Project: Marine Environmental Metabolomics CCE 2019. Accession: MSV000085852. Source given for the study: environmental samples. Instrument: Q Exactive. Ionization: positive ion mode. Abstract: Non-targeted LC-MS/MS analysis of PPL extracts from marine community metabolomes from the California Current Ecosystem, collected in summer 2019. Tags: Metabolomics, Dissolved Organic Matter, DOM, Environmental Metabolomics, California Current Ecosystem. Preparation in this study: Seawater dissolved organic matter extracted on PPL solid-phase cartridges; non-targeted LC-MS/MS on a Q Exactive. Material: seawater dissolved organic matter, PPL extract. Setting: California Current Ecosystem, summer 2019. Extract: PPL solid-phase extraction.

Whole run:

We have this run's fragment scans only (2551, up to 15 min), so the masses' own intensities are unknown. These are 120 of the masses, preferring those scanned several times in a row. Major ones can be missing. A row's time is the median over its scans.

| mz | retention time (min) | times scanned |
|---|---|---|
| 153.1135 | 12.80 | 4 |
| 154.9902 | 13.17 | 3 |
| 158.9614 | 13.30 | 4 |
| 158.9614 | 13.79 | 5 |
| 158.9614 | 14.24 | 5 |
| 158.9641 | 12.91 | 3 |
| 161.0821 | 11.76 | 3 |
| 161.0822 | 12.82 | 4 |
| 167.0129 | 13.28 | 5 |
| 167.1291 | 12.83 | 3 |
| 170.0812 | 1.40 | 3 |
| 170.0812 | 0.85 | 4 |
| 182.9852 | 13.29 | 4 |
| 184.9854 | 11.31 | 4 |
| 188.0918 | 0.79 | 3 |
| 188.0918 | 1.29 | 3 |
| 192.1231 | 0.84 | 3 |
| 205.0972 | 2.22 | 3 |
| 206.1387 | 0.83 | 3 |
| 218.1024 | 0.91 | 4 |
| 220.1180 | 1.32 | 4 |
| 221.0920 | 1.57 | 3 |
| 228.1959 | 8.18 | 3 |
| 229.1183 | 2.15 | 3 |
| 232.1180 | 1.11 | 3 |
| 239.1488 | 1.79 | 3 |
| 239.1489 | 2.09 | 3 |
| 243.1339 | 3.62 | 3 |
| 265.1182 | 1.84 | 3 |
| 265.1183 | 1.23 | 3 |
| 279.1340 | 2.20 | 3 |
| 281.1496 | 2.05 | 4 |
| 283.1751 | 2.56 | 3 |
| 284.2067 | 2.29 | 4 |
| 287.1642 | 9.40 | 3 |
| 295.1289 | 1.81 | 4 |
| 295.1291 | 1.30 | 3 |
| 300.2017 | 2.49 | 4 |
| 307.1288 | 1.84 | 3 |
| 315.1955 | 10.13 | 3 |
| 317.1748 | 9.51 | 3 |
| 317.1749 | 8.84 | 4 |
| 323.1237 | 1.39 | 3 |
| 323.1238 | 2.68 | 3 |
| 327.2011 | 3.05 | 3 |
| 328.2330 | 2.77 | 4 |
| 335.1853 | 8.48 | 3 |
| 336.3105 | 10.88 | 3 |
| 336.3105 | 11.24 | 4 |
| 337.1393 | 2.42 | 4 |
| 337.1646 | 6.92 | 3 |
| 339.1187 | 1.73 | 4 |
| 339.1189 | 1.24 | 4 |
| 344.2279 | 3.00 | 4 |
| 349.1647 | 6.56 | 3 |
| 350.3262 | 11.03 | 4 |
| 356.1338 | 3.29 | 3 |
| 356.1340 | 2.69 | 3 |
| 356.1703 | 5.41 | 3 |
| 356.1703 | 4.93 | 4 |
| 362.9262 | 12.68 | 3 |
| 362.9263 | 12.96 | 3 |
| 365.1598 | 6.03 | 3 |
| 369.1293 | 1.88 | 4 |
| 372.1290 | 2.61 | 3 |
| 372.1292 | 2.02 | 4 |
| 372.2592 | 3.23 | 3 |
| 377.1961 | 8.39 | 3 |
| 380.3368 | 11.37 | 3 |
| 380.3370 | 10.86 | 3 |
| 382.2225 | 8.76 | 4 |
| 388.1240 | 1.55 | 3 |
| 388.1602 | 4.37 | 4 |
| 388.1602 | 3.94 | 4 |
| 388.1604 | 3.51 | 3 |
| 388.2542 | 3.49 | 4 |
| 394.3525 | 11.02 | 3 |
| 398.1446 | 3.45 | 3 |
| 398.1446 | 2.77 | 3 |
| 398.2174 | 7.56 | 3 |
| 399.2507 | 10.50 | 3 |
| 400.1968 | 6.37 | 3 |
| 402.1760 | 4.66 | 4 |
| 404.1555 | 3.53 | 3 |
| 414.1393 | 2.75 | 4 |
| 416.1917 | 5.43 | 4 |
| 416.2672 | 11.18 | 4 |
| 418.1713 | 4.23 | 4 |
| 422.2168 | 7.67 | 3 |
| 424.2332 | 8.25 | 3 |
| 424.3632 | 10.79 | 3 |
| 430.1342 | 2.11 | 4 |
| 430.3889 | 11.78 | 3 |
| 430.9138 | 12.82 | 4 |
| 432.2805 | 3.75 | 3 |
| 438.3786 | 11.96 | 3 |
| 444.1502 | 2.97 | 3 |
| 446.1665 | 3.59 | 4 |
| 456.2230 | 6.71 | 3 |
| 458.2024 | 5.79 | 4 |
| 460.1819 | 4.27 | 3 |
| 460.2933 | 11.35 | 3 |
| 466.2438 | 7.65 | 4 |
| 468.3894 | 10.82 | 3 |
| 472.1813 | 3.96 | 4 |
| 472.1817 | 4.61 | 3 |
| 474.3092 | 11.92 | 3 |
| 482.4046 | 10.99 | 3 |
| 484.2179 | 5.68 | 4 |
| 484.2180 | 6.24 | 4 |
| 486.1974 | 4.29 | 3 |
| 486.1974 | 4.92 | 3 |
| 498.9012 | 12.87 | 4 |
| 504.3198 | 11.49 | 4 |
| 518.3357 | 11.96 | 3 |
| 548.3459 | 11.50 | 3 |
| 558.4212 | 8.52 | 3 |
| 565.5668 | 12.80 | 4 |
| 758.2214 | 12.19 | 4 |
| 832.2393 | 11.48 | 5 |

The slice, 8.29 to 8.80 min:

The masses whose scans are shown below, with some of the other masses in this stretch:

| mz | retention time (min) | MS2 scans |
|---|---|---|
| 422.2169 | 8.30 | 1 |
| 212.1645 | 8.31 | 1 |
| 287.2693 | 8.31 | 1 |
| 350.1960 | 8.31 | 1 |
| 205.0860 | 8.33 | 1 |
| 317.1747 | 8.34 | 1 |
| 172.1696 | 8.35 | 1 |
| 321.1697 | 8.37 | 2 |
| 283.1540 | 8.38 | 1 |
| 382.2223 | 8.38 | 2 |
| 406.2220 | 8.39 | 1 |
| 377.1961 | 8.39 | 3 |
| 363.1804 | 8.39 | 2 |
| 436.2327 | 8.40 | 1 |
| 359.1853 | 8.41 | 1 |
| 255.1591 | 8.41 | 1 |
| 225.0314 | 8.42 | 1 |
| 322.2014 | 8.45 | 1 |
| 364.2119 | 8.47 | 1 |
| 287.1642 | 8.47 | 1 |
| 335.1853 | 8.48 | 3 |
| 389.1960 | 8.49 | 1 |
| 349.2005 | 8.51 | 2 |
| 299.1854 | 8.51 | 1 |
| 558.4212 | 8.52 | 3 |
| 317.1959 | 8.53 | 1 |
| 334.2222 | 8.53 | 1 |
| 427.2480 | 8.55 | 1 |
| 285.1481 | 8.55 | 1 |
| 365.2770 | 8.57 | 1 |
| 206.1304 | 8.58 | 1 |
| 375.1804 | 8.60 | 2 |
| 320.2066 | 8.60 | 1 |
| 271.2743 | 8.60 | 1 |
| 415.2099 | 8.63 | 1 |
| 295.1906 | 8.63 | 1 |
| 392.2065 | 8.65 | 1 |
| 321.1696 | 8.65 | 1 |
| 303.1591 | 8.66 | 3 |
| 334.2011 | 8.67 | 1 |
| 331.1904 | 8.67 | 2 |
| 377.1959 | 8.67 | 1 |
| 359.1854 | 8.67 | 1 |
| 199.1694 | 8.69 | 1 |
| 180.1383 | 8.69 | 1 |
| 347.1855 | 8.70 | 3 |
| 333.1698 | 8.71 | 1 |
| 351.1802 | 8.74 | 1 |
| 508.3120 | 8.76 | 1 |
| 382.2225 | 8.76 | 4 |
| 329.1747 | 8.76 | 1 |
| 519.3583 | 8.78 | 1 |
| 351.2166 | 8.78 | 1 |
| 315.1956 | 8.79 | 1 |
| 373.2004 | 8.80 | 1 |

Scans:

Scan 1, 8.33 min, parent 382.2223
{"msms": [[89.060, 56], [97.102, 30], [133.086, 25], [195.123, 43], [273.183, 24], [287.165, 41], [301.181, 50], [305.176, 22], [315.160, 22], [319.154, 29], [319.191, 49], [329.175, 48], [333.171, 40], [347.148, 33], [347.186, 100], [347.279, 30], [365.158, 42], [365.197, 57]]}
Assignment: C20H32NO6+; most likely C20H28O6 as [M+NH4]+. No structure assigned. Confidence 0.94.
Peaks:
  365.197 C20H29O6+
  347.186 C20H27O5+
  333.171 C19H25O5+
  329.175 C20H25O4+
  319.191 C19H27O4+
  319.154 C18H23O5+
  315.160 C19H23O4+
  305.176 C18H25O4+
  301.181 C19H25O3+
  287.165 C18H23O3+
  195.123 C8H19O5+
  133.086 C6H13O3+
  97.102 C7H13+
  89.060 C4H9O2+

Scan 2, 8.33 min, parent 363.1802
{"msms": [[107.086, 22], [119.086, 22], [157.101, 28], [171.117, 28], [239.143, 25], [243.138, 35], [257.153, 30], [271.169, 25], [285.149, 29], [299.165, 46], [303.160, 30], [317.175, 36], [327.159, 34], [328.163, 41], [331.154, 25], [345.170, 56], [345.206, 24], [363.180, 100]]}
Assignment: Composition C20H27O6+; not identified further. Confidence 1.00.
Peaks:
  363.180 C20H27O6+ (precursor)
  345.170 C20H25O5+
  327.159 C20H23O4+
  317.175 C19H25O4+
  303.160 C18H23O4+
  299.165 C19H23O3+
  285.149 C18H21O3+
  239.143 C17H19O+
  171.117 C13H15+
  157.101 C12H13+
  119.086 C9H11+
  107.086 C8H11+

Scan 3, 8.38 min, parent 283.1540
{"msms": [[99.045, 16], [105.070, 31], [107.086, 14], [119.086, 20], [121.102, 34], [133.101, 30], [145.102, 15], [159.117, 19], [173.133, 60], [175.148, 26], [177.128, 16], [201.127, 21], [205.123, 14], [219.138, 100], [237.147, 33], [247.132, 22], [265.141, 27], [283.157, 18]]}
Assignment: C15H23O5+; most likely C15H22O5 as [M+H]+. No structure assigned. Confidence 0.93.
Peaks:
  283.157 C15H23O5+ (precursor)
  219.138 C14H19O2+
  205.123 C13H17O2+
  177.128 C12H17O+
  175.148 C13H19+
  173.133 C13H17+
  159.117 C12H15+
  145.102 C11H13+
  133.101 C10H13+
  121.102 C9H13+
  119.086 C9H11+
  107.086 C8H11+
  105.070 C8H9+
  99.045 C5H7O2+

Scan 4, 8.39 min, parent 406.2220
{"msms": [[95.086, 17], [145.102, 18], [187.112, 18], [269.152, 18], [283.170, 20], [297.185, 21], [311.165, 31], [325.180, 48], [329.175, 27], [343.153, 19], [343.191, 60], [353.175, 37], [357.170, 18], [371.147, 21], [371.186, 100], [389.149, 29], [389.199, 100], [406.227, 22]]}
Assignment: C22H32NO6+; most likely C22H28O6 as [M+NH4]+. No structure assigned. Confidence 0.96.
Peaks:
  406.227 C22H32NO6+ (precursor)
  371.186 C22H27O5+
  357.170 C21H25O5+
  353.175 C22H25O4+
  343.191 C21H27O4+
  329.175 C20H25O4+
  325.180 C21H25O3+
  311.165 C20H23O3+
  297.185 C20H25O2+
  283.170 C19H23O2+
  187.112 C13H15O+
  145.102 C11H13+
  95.086 C7H11+

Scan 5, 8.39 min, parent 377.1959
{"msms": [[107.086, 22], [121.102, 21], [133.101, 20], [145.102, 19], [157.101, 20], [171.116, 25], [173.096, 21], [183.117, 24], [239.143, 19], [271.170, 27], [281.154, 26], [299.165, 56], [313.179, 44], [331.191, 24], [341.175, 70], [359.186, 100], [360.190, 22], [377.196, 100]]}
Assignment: Composition C21H29O6+; not identified further. Confidence 1.00. Likely class: Prenol lipids.
Peaks:
  377.196 C21H29O6+ (precursor)
  359.186 C21H27O5+
  341.175 C21H25O4+
  331.191 C20H27O4+
  299.165 C19H23O3+
  281.154 C19H21O2+
  271.170 C18H23O2+
  239.143 C17H19O+
  183.117 C14H15+
  173.096 C12H13O+
  171.116 C13H15+
  157.101 C12H13+
  145.102 C11H13+
  133.101 C10H13+
  121.102 C9H13+
  107.086 C8H11+

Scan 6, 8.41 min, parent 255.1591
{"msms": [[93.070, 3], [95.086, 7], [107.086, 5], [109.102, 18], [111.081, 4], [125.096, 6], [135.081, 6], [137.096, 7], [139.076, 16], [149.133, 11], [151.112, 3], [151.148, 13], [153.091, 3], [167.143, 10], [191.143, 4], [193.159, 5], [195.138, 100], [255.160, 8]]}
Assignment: Composition C14H23O4+; not identified further. Confidence 0.99.
Peaks:
  255.160 C14H23O4+ (precursor)
  195.138 C12H19O2+
  193.159 C13H21O+
  167.143 C11H19O+
  151.148 C11H19+
  149.133 C11H17+
  139.076 C8H11O2+
  137.096 C9H13O+
  135.081 C9H11O+
  125.096 C8H13O+
  109.102 C8H13+
  107.086 C8H11+
  95.086 C7H11+

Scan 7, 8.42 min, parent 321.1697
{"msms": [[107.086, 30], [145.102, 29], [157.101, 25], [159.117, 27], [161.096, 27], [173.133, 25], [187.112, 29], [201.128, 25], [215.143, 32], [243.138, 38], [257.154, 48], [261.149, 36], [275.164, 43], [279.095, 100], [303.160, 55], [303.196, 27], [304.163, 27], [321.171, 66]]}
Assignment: C18H25O5+; most likely C18H24O5 as [M+H]+. No structure assigned. Confidence 0.87.
Peaks:
  321.171 C18H25O5+ (precursor)
  303.160 C18H23O4+
  275.164 C17H23O3+
  261.149 C16H21O3+
  257.154 C17H21O2+
  243.138 C16H19O2+
  215.143 C15H19O+
  201.128 C14H17O+
  187.112 C13H15O+
  173.133 C13H17+
  161.096 C11H13O+
  159.117 C12H15+
  157.101 C12H13+
  145.102 C11H13+
  107.086 C8H11+

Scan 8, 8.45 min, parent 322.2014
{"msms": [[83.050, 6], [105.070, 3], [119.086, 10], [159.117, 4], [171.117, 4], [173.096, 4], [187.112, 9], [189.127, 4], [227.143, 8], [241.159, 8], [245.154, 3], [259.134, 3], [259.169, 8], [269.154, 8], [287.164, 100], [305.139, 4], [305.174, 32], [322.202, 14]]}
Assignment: C18H28NO4+; most likely C18H24O4 as [M+NH4]+. No structure assigned. Confidence 0.98.
Ranked candidates for C18H24O4 [M+NH4]+:
  CC1=CC(=O)C(C)(CCC(=O)O)C2C3CC4CC12CC4(C)O3: 14%
  CC(C=CC1(O)C(C)=C(C2CC2)C(=O)CC1(C)C)=CC(=O)O: 13%
  C=CCC1=C(C)C(O)(C=CC(C)=CC(=O)O)C(C)(C)CC1=O: 6%
  CC12CCC34CC3(CC(=O)O)C(=O)CCC4C1(C)CCC2=O: 6%
  not listed: 61%
Peaks:
  322.202 C18H28NO4+ (precursor)
  287.164 C18H23O3+
  269.154 C18H21O2+
  259.169 C17H23O2+
  241.159 C17H21O+
  227.143 C16H19O+
  187.112 C13H15O+
  173.096 C12H13O+
  119.086 C9H11+
  83.050 C5H7O+

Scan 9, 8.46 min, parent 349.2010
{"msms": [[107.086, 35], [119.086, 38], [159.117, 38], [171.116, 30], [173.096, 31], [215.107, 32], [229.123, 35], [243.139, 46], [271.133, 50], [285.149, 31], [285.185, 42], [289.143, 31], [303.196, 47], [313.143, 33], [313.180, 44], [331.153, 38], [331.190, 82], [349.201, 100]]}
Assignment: Composition C20H29O5+; not identified further. Confidence 0.99.
Peaks:
  349.201 C20H29O5+ (precursor)
  313.180 C20H25O3+
  303.196 C19H27O3+
  289.143 C17H21O4+
  285.185 C19H25O2+
  285.149 C18H21O3+
  271.133 C17H19O3+
  243.139 C16H19O2+
  229.123 C15H17O2+
  215.107 C14H15O2+
  173.096 C12H13O+
  171.116 C13H15+
  159.117 C12H15+
  119.086 C9H11+
  107.086 C8H11+

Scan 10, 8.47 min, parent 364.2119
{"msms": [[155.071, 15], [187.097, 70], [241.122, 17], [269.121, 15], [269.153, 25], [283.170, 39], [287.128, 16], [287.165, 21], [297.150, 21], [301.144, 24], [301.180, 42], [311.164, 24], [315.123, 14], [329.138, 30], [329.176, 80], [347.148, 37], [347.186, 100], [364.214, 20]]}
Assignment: C20H30NO5+; most likely C20H26O5 as [M+NH4]+. No structure assigned. Confidence 0.95.
Peaks:
  364.214 C20H30NO5+ (precursor)
  347.186 C20H27O5+
  329.176 C20H25O4+
  311.164 C20H23O3+
  301.180 C19H25O3+
  301.144 C18H21O4+
  297.150 C19H21O3+
  287.165 C18H23O3+
  287.128 C17H19O4+
  283.170 C19H23O2+
  187.097 C9H15O4+
  155.071 C8H11O3+

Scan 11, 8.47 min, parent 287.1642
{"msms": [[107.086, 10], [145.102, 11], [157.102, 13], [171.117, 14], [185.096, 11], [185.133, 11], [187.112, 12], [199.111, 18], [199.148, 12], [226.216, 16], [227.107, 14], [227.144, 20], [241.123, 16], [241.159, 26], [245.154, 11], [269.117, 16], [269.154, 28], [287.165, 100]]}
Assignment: Composition C18H23O3+; not identified further. Confidence 1.00.
Peaks:
  287.165 C18H23O3+ (precursor)
  269.154 C18H21O2+
  245.154 C16H21O2+
  241.159 C17H21O+
  241.123 C16H17O2+
  227.144 C16H19O+
  227.107 C15H15O2+
  199.148 C15H19+
  199.111 C14H15O+
  187.112 C13H15O+
  185.133 C14H17+
  185.096 C13H13O+
  171.117 C13H15+
  157.102 C12H13+
  145.102 C11H13+
  107.086 C8H11+

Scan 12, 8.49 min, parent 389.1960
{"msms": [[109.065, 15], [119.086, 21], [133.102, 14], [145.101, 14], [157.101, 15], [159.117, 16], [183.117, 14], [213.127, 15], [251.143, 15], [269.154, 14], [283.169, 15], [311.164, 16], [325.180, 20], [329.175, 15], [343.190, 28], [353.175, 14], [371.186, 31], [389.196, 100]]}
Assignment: Composition C22H29O6+; not identified further. Confidence 1.00.
Peaks:
  389.196 C22H29O6+ (precursor)
  371.186 C22H27O5+
  353.175 C22H25O4+
  329.175 C20H25O4+
  311.164 C20H23O3+
  269.154 C18H21O2+
  251.143 C18H19O+
  213.127 C15H17O+
  183.117 C14H15+
  159.117 C12H15+
  157.101 C12H13+
  145.101 C11H13+
  133.102 C10H13+
  119.086 C9H11+
  109.065 C7H9O+

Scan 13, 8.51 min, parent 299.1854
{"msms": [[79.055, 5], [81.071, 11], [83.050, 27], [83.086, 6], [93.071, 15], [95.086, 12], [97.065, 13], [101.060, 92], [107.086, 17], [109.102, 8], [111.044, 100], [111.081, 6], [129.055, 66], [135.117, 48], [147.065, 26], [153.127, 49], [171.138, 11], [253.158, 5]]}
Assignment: Composition C16H27O5+; not identified further. Confidence 1.00.
Peaks:
  171.138 C10H19O2+
  153.127 C10H17O+
  147.065 C6H11O4+
  135.117 C10H15+
  129.055 C6H9O3+
  111.081 C7H11O+
  111.044 C6H7O2+
  109.102 C8H13+
  107.086 C8H11+
  101.060 C5H9O2+
  97.065 C6H9O+
  95.086 C7H11+
  93.071 C7H9+
  83.086 C6H11+
  83.050 C5H7O+
  81.071 C6H9+
  79.055 C6H7+

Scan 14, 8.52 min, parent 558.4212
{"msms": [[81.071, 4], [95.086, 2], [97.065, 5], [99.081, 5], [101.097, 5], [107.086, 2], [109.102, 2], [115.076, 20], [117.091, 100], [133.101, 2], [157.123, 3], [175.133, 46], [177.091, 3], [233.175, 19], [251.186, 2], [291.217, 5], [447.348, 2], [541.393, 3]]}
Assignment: [M+NH4]+ of C27H56O10; best candidate, uncertain: PPG (9), CC(O)COC(C)COC(C)COC(C)COC(C)COC(C)COC(C)COC(C)COC(C)CO. Confidence 0.66. Likely class: Organooxygen compounds.
Ranked candidates for C27H56O10 [M+NH4]+:
  PPG (9), CC(O)COC(C)COC(C)COC(C)COC(C)COC(C)COC(C)COC(C)COC(C)CO: 66%
  not listed: 34%
Peaks:
  291.217 C15H31O5+
  233.175 C12H25O4+
  175.133 C9H19O3+
  117.091 C6H13O2+
  115.076 C6H11O2+
  101.097 C6H13O+
  99.081 C6H11O+
  97.065 C6H9O+

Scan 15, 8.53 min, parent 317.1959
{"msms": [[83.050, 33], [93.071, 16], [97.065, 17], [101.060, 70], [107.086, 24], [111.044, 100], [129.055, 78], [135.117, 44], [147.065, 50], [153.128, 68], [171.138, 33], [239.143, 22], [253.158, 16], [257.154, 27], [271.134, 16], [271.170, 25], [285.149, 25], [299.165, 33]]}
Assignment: C16H29O6+; most likely C16H28O6 as [M+H]+. No structure assigned. Confidence 0.95.
Peaks:
  171.138 C10H19O2+
  153.128 C10H17O+
  147.065 C6H11O4+
  135.117 C10H15+
  129.055 C6H9O3+
  111.044 C6H7O2+
  107.086 C8H11+
  101.060 C5H9O2+
  97.065 C6H9O+
  93.071 C7H9+
  83.050 C5H7O+

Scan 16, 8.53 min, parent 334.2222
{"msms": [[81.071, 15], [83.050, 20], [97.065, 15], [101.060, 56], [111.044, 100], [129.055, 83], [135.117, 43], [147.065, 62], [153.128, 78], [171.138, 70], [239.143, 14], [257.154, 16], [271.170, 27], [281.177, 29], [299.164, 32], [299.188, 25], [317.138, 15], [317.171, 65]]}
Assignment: Comes out with scan 15, and the two masses fit one molecule, C16H28O6, as [M+H]+ there and [M+NH4]+ here. The ion is then C16H32NO6+.
Ranked candidates for C16H28O6 [M+NH4]+:
  O=C(O)CCCCCCCCCOC(=O)CCCCC(=O)O (in silico): 17%
  not listed: 83%
Peaks:
  281.177 C16H25O4+
  171.138 C10H19O2+
  153.128 C10H17O+
  147.065 C6H11O4+
  135.117 C10H15+
  129.055 C6H9O3+
  111.044 C6H7O2+
  101.060 C5H9O2+
  97.065 C6H9O+
  83.050 C5H7O+
  81.071 C6H9+

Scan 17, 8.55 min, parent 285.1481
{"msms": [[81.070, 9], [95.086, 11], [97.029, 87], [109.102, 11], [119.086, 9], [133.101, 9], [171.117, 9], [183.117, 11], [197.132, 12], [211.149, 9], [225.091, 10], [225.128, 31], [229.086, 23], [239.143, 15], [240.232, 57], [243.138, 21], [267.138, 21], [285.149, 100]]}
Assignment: Composition C18H21O3+; not identified further. Confidence 0.99.
Peaks:
  285.149 C18H21O3+ (precursor)
  267.138 C18H19O2+
  243.138 C16H19O2+
  239.143 C17H19O+
  229.086 C14H13O3+
  225.128 C16H17O+
  225.091 C15H13O2+
  211.149 C16H19+
  197.132 C15H17+
  183.117 C14H15+
  171.117 C13H15+
  133.101 C10H13+
  119.086 C9H11+
  109.102 C8H13+
  97.029 C5H5O2+
  95.086 C7H11+
  81.070 C6H9+

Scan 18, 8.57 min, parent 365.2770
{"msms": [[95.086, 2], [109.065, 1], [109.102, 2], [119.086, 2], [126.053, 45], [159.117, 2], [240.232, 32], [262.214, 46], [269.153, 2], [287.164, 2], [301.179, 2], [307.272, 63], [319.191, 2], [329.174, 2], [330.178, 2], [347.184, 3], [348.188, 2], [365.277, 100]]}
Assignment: [M+Na]+ of C19H38N2O3: Lauramidopropyl betaine, CCCCCCCCCCCC(=O)NCCC[N+](C)(C)CC(=O)[O-], or an isomer much like it. Confidence 0.92. Likely class: Carboxylic acids and derivatives.
Peaks:
  365.277 C19H38N2NaO3+ (precursor)
  307.272 C17H36N2NaO+
  262.214 C15H29NNaO+
  240.232 C15H30NO+
  126.053 C4H9NNaO2+

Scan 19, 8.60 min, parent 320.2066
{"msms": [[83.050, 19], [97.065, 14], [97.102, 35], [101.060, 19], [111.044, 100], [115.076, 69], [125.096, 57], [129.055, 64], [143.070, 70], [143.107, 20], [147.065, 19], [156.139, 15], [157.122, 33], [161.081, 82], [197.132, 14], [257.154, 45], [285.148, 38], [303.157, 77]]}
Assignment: C15H30NO6+; most likely C15H26O6 as [M+NH4]+. No structure assigned. Confidence 0.95.
Peaks:
  161.081 C7H13O4+
  157.122 C9H17O2+
  156.139 C9H18NO+
  147.065 C6H11O4+
  143.107 C8H15O2+
  143.070 C7H11O3+
  129.055 C6H9O3+
  125.096 C8H13O+
  115.076 C6H11O2+
  111.044 C6H7O2+
  101.060 C5H9O2+
  97.102 C7H13+
  97.065 C6H9O+
  83.050 C5H7O+

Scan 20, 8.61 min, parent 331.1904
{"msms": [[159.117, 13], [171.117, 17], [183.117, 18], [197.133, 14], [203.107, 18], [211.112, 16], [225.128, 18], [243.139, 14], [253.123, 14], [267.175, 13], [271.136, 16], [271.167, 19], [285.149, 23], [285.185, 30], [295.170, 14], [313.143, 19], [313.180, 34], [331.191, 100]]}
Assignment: Composition C20H27O4+; not identified further. Confidence 1.00.
Peaks:
  331.191 C20H27O4+ (precursor)
  313.180 C20H25O3+
  295.170 C20H23O2+
  285.185 C19H25O2+
  285.149 C18H21O3+
  267.175 C19H23O+
  253.123 C17H17O2+
  243.139 C16H19O2+
  225.128 C16H17O+
  211.112 C15H15O+
  203.107 C13H15O2+
  197.133 C15H17+
  183.117 C14H15+
  171.117 C13H15+
  159.117 C12H15+

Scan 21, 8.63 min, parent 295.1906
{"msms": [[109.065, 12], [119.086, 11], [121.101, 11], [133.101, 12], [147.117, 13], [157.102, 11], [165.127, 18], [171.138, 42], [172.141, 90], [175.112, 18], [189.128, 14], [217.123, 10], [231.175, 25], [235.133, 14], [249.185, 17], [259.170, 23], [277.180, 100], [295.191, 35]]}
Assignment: Composition C17H27O4+; not identified further. Confidence 1.00.
Peaks:
  295.191 C17H27O4+ (precursor)
  277.180 C17H25O3+
  259.170 C17H23O2+
  249.185 C16H25O2+
  231.175 C16H23O+
  217.123 C14H17O2+
  189.128 C13H17O+
  175.112 C12H15O+
  171.138 C10H19O2+
  165.127 C11H17O+
  157.102 C12H13+
  147.117 C11H15+
  133.101 C10H13+
  121.101 C9H13+
  119.086 C9H11+
  109.065 C7H9O+

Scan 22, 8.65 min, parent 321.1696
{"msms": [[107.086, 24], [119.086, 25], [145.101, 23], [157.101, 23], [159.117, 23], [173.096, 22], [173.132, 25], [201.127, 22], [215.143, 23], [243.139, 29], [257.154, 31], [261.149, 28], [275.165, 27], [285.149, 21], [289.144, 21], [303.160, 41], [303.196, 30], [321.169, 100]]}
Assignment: C18H25O5+; most likely C18H24O5 as [M+H]+. No structure assigned. Confidence 0.87.
Peaks:
  321.169 C18H25O5+ (precursor)
  303.160 C18H23O4+
  289.144 C17H21O4+
  285.149 C18H21O3+
  275.165 C17H23O3+
  261.149 C16H21O3+
  257.154 C17H21O2+
  243.139 C16H19O2+
  215.143 C15H19O+
  201.127 C14H17O+
  173.132 C13H17+
  173.096 C12H13O+
  159.117 C12H15+
  157.101 C12H13+
  145.101 C11H13+
  119.086 C9H11+
  107.086 C8H11+

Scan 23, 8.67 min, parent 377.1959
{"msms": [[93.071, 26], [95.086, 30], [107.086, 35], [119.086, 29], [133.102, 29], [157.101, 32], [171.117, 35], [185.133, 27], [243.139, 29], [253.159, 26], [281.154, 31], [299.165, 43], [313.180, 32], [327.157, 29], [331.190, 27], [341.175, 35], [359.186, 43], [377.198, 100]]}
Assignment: C21H29O6+; most likely C21H28O6 as [M+H]+. No structure assigned. Confidence 0.89. Likely class: Prenol lipids.
Peaks:
  377.198 C21H29O6+ (precursor)
  359.186 C21H27O5+
  313.180 C20H25O3+
  299.165 C19H23O3+
  281.154 C19H21O2+
  253.159 C18H21O+
  243.139 C16H19O2+
  185.133 C14H17+
  171.117 C13H15+
  157.101 C12H13+
  133.102 C10H13+
  119.086 C9H11+
  107.086 C8H11+
  95.086 C7H11+
  93.071 C7H9+

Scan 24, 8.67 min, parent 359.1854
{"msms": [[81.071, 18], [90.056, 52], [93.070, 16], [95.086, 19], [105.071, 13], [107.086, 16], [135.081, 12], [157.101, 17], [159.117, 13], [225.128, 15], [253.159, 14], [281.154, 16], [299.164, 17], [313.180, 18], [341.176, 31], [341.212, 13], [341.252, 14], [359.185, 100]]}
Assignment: Comes out with scan 23, and together they fit one molecule, C21H28O6, as [M+H]+ there and [M+H-H2O]+ here. The ion is then C21H27O5+.
Peaks:
  359.185 C21H27O5+ (precursor)
  341.176 C21H25O4+
  313.180 C20H25O3+
  299.164 C19H23O3+
  281.154 C19H21O2+
  253.159 C18H21O+
  225.128 C16H17O+
  159.117 C12H15+
  157.101 C12H13+
  135.081 C9H11O+
  107.086 C8H11+
  105.071 C8H9+
  95.086 C7H11+
  93.070 C7H9+
  81.071 C6H9+

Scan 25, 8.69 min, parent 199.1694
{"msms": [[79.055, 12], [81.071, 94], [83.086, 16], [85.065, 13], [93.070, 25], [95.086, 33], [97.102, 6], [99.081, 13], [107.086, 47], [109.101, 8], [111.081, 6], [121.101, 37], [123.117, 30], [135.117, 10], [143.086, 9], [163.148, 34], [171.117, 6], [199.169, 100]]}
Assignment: Composition C12H23O2+; not identified further. Confidence 1.00.
Peaks:
  199.169 C12H23O2+ (precursor)
  163.148 C12H19+
  135.117 C10H15+
  123.117 C9H15+
  121.101 C9H13+
  111.081 C7H11O+
  109.101 C8H13+
  107.086 C8H11+
  99.081 C6H11O+
  97.102 C7H13+
  95.086 C7H11+
  93.070 C7H9+
  85.065 C5H9O+
  83.086 C6H11+
  81.071 C6H9+
  79.055 C6H7+

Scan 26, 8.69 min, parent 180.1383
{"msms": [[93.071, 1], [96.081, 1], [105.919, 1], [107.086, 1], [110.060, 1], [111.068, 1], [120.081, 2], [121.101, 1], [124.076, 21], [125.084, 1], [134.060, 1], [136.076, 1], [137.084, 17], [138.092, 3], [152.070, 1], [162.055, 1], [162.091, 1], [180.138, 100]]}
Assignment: Composition C11H18NO+; not identified further. Confidence 1.00.
Peaks:
  180.138 C11H18NO+ (precursor)
  138.092 C8H12NO+
  137.084 C8H11NO+•
  136.076 C8H10NO+
  124.076 C7H10NO+
  120.081 C8H10N+
  110.060 C6H8NO+
  107.086 C8H11+
  96.081 C6H10N+
  93.071 C7H9+

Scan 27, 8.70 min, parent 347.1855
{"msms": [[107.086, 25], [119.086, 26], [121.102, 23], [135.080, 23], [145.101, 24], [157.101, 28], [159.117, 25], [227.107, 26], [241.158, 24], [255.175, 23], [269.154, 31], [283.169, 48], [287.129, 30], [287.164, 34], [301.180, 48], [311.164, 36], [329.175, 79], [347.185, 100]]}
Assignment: Composition C20H27O5+; not identified further. Confidence 1.00.
Peaks:
  347.185 C20H27O5+ (precursor)
  311.164 C20H23O3+
  301.180 C19H25O3+
  287.164 C18H23O3+
  287.129 C17H19O4+
  283.169 C19H23O2+
  269.154 C18H21O2+
  255.175 C18H23O+
  227.107 C15H15O2+
  159.117 C12H15+
  157.101 C12H13+
  145.101 C11H13+
  135.080 C9H11O+
  121.102 C9H13+
  119.086 C9H11+
  107.086 C8H11+

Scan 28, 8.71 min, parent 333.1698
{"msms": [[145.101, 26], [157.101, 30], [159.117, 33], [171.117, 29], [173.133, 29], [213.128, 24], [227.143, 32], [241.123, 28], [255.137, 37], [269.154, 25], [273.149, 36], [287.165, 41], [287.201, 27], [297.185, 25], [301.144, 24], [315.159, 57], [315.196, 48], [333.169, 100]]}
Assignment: Composition C19H25O5+; not identified further. Confidence 1.00.
Peaks:
  333.169 C19H25O5+ (precursor)
  301.144 C18H21O4+
  287.165 C18H23O3+
  273.149 C17H21O3+
  269.154 C18H21O2+
  241.123 C16H17O2+
  227.143 C16H19O+
  213.128 C15H17O+
  173.133 C13H17+
  171.117 C13H15+
  159.117 C12H15+
  157.101 C12H13+
  145.101 C11H13+

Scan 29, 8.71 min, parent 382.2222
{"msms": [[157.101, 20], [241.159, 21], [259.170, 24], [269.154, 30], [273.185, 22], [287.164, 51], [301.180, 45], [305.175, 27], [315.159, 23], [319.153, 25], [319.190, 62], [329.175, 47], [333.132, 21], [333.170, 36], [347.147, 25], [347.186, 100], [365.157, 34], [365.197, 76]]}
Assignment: C20H32NO6+; most likely C20H28O6 as [M+NH4]+. No structure assigned. Confidence 0.99.
Peaks:
  365.197 C20H29O6+
  347.186 C20H27O5+
  333.170 C19H25O5+
  329.175 C20H25O4+
  319.190 C19H27O4+
  305.175 C18H25O4+
  301.180 C19H25O3+
  287.164 C18H23O3+
  273.185 C18H25O2+
  269.154 C18H21O2+
  259.170 C17H23O2+
  241.159 C17H21O+
  157.101 C12H13+

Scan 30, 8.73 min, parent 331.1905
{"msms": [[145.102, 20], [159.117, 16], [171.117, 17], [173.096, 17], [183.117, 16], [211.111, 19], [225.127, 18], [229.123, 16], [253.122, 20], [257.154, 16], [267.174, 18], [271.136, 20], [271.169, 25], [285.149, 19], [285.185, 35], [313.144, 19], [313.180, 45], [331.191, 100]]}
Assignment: Composition C20H27O4+; not identified further. Confidence 0.99.
Peaks:
  331.191 C20H27O4+ (precursor)
  285.185 C19H25O2+
  285.149 C18H21O3+
  257.154 C17H21O2+
  253.122 C17H17O2+
  229.123 C15H17O2+
  225.127 C16H17O+
  183.117 C14H15+
  173.096 C12H13O+
  171.117 C13H15+
  159.117 C12H15+
  145.102 C11H13+

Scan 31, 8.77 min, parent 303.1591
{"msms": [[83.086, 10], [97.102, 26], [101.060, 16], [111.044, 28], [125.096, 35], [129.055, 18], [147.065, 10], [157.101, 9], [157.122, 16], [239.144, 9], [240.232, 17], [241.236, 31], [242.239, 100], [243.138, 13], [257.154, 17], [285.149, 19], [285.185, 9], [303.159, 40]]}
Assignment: Composition C18H23O4+; not identified further. This scan alone may not settle the call. Confidence 0.96.
Peaks:
  303.159 C18H23O4+ (precursor)
  285.149 C18H21O3+
  257.154 C17H21O2+
  243.138 C16H19O2+
  239.144 C17H19O+
  157.122 C9H17O2+
  157.101 C12H13+
  147.065 C6H11O4+
  129.055 C6H9O3+
  125.096 C8H13O+
  111.044 C6H7O2+
  101.060 C5H9O2+
  97.102 C7H13+
  83.086 C6H11+

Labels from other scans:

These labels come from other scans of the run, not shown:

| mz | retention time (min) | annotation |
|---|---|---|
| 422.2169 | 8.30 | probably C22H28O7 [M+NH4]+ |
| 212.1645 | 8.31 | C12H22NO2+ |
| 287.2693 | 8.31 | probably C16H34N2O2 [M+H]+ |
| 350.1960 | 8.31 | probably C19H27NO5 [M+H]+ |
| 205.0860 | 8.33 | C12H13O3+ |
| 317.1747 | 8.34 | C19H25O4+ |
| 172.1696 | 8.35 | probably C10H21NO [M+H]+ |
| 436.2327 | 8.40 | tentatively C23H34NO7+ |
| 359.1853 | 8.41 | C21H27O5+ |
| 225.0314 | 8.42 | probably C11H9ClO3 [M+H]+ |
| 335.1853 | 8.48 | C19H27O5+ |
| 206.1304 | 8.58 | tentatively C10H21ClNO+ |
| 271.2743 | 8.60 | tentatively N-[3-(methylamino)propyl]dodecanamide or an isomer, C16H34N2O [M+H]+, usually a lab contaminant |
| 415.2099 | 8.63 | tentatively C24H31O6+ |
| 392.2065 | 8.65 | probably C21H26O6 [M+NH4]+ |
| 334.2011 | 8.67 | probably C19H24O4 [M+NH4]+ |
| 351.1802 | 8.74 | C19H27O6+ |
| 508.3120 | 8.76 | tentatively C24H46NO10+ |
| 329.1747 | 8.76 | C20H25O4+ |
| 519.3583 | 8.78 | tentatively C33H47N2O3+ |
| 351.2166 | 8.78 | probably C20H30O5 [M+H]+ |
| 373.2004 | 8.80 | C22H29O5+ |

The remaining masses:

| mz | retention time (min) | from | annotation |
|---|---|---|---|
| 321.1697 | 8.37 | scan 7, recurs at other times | probably C18H24O5 [M+H]+ (perhaps background, or a peak's tail) |
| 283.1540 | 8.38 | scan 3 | probably C15H22O5 [M+H]+ |
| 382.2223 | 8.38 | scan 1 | probably C20H28O6 [M+NH4]+ |
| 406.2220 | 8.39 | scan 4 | probably C22H28O6 [M+NH4]+ |
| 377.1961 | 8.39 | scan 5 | C21H29O6+ |
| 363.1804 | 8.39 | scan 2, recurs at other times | C20H27O6+ (perhaps background, or a peak's tail) |
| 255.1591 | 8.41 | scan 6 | C14H23O4+ |
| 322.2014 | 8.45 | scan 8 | probably C18H24O4 [M+NH4]+ |
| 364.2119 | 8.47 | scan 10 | probably C20H26O5 [M+NH4]+ |
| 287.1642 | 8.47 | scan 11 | C18H23O3+ |
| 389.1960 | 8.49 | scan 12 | C22H29O6+ |
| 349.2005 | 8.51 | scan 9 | C20H29O5+ |
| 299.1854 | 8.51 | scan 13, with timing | probably [M+H-H2O]+ of the molecule that gives 317.1959 (C16H28O6) |
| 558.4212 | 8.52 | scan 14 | tentatively PPG (9), C27H56O10 [M+NH4]+, usually a lab contaminant |
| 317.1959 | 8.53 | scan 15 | probably C16H28O6 [M+H]+ |
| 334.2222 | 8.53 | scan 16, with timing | probably [M+NH4]+ of the molecule that gives 317.1959 (C16H28O6) |
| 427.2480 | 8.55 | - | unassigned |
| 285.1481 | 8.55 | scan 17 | C18H21O3+ |
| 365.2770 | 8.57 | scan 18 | Lauramidopropyl betaine or an isomer, C19H38N2O3 [M+Na]+, usually a lab contaminant |
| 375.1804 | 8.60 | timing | probably [M+H]+ of the molecule that gives 392.2065 (C21H26O6) |
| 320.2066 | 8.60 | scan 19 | probably C15H26O6 [M+NH4]+ |
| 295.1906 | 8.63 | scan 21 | C17H27O4+ |
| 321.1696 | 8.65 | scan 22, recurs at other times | probably C18H24O5 [M+H]+ (perhaps background, or a peak's tail) |
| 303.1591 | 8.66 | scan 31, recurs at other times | probably C18H23O4+ (perhaps background, or a peak's tail) |
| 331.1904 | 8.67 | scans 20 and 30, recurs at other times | C20H27O4+ (perhaps background, or a peak's tail) |
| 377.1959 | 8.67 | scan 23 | probably C21H28O6 [M+H]+ |
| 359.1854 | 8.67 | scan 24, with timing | probably [M+H-H2O]+ of the molecule that gives 377.1959 (C21H28O6) |
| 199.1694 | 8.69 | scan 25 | C12H23O2+ |
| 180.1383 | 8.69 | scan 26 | C11H18NO+ |
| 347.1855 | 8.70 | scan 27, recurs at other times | C20H27O5+ (perhaps background, or a peak's tail) |
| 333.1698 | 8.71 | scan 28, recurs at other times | C19H25O5+ (perhaps background, or a peak's tail) |
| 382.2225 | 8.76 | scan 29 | probably C20H28O6 [M+NH4]+ |
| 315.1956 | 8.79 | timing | probably [M+H-2H2O]+ of the molecule that gives 351.2166 (C20H30O5) |

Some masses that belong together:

- At 8.53 min, 3 masses probably come from one molecule, C16H28O6: 317.1959 [M+H]+, 334.2222 [M+NH4]+ and 299.1854 [M+H-H2O]+.
- At 8.65 min, 2 masses probably come from one molecule, C21H26O6: 392.2065 [M+NH4]+ and 375.1804 [M+H]+.
- At 8.67 min, 2 masses probably come from one molecule, C21H28O6: 377.1959 [M+H]+ and 359.1854 [M+H-H2O]+.
- At 8.78 min, 2 masses probably come from one molecule, C20H30O5: 351.2166 [M+H]+ and 315.1956 [M+H-2H2O]+.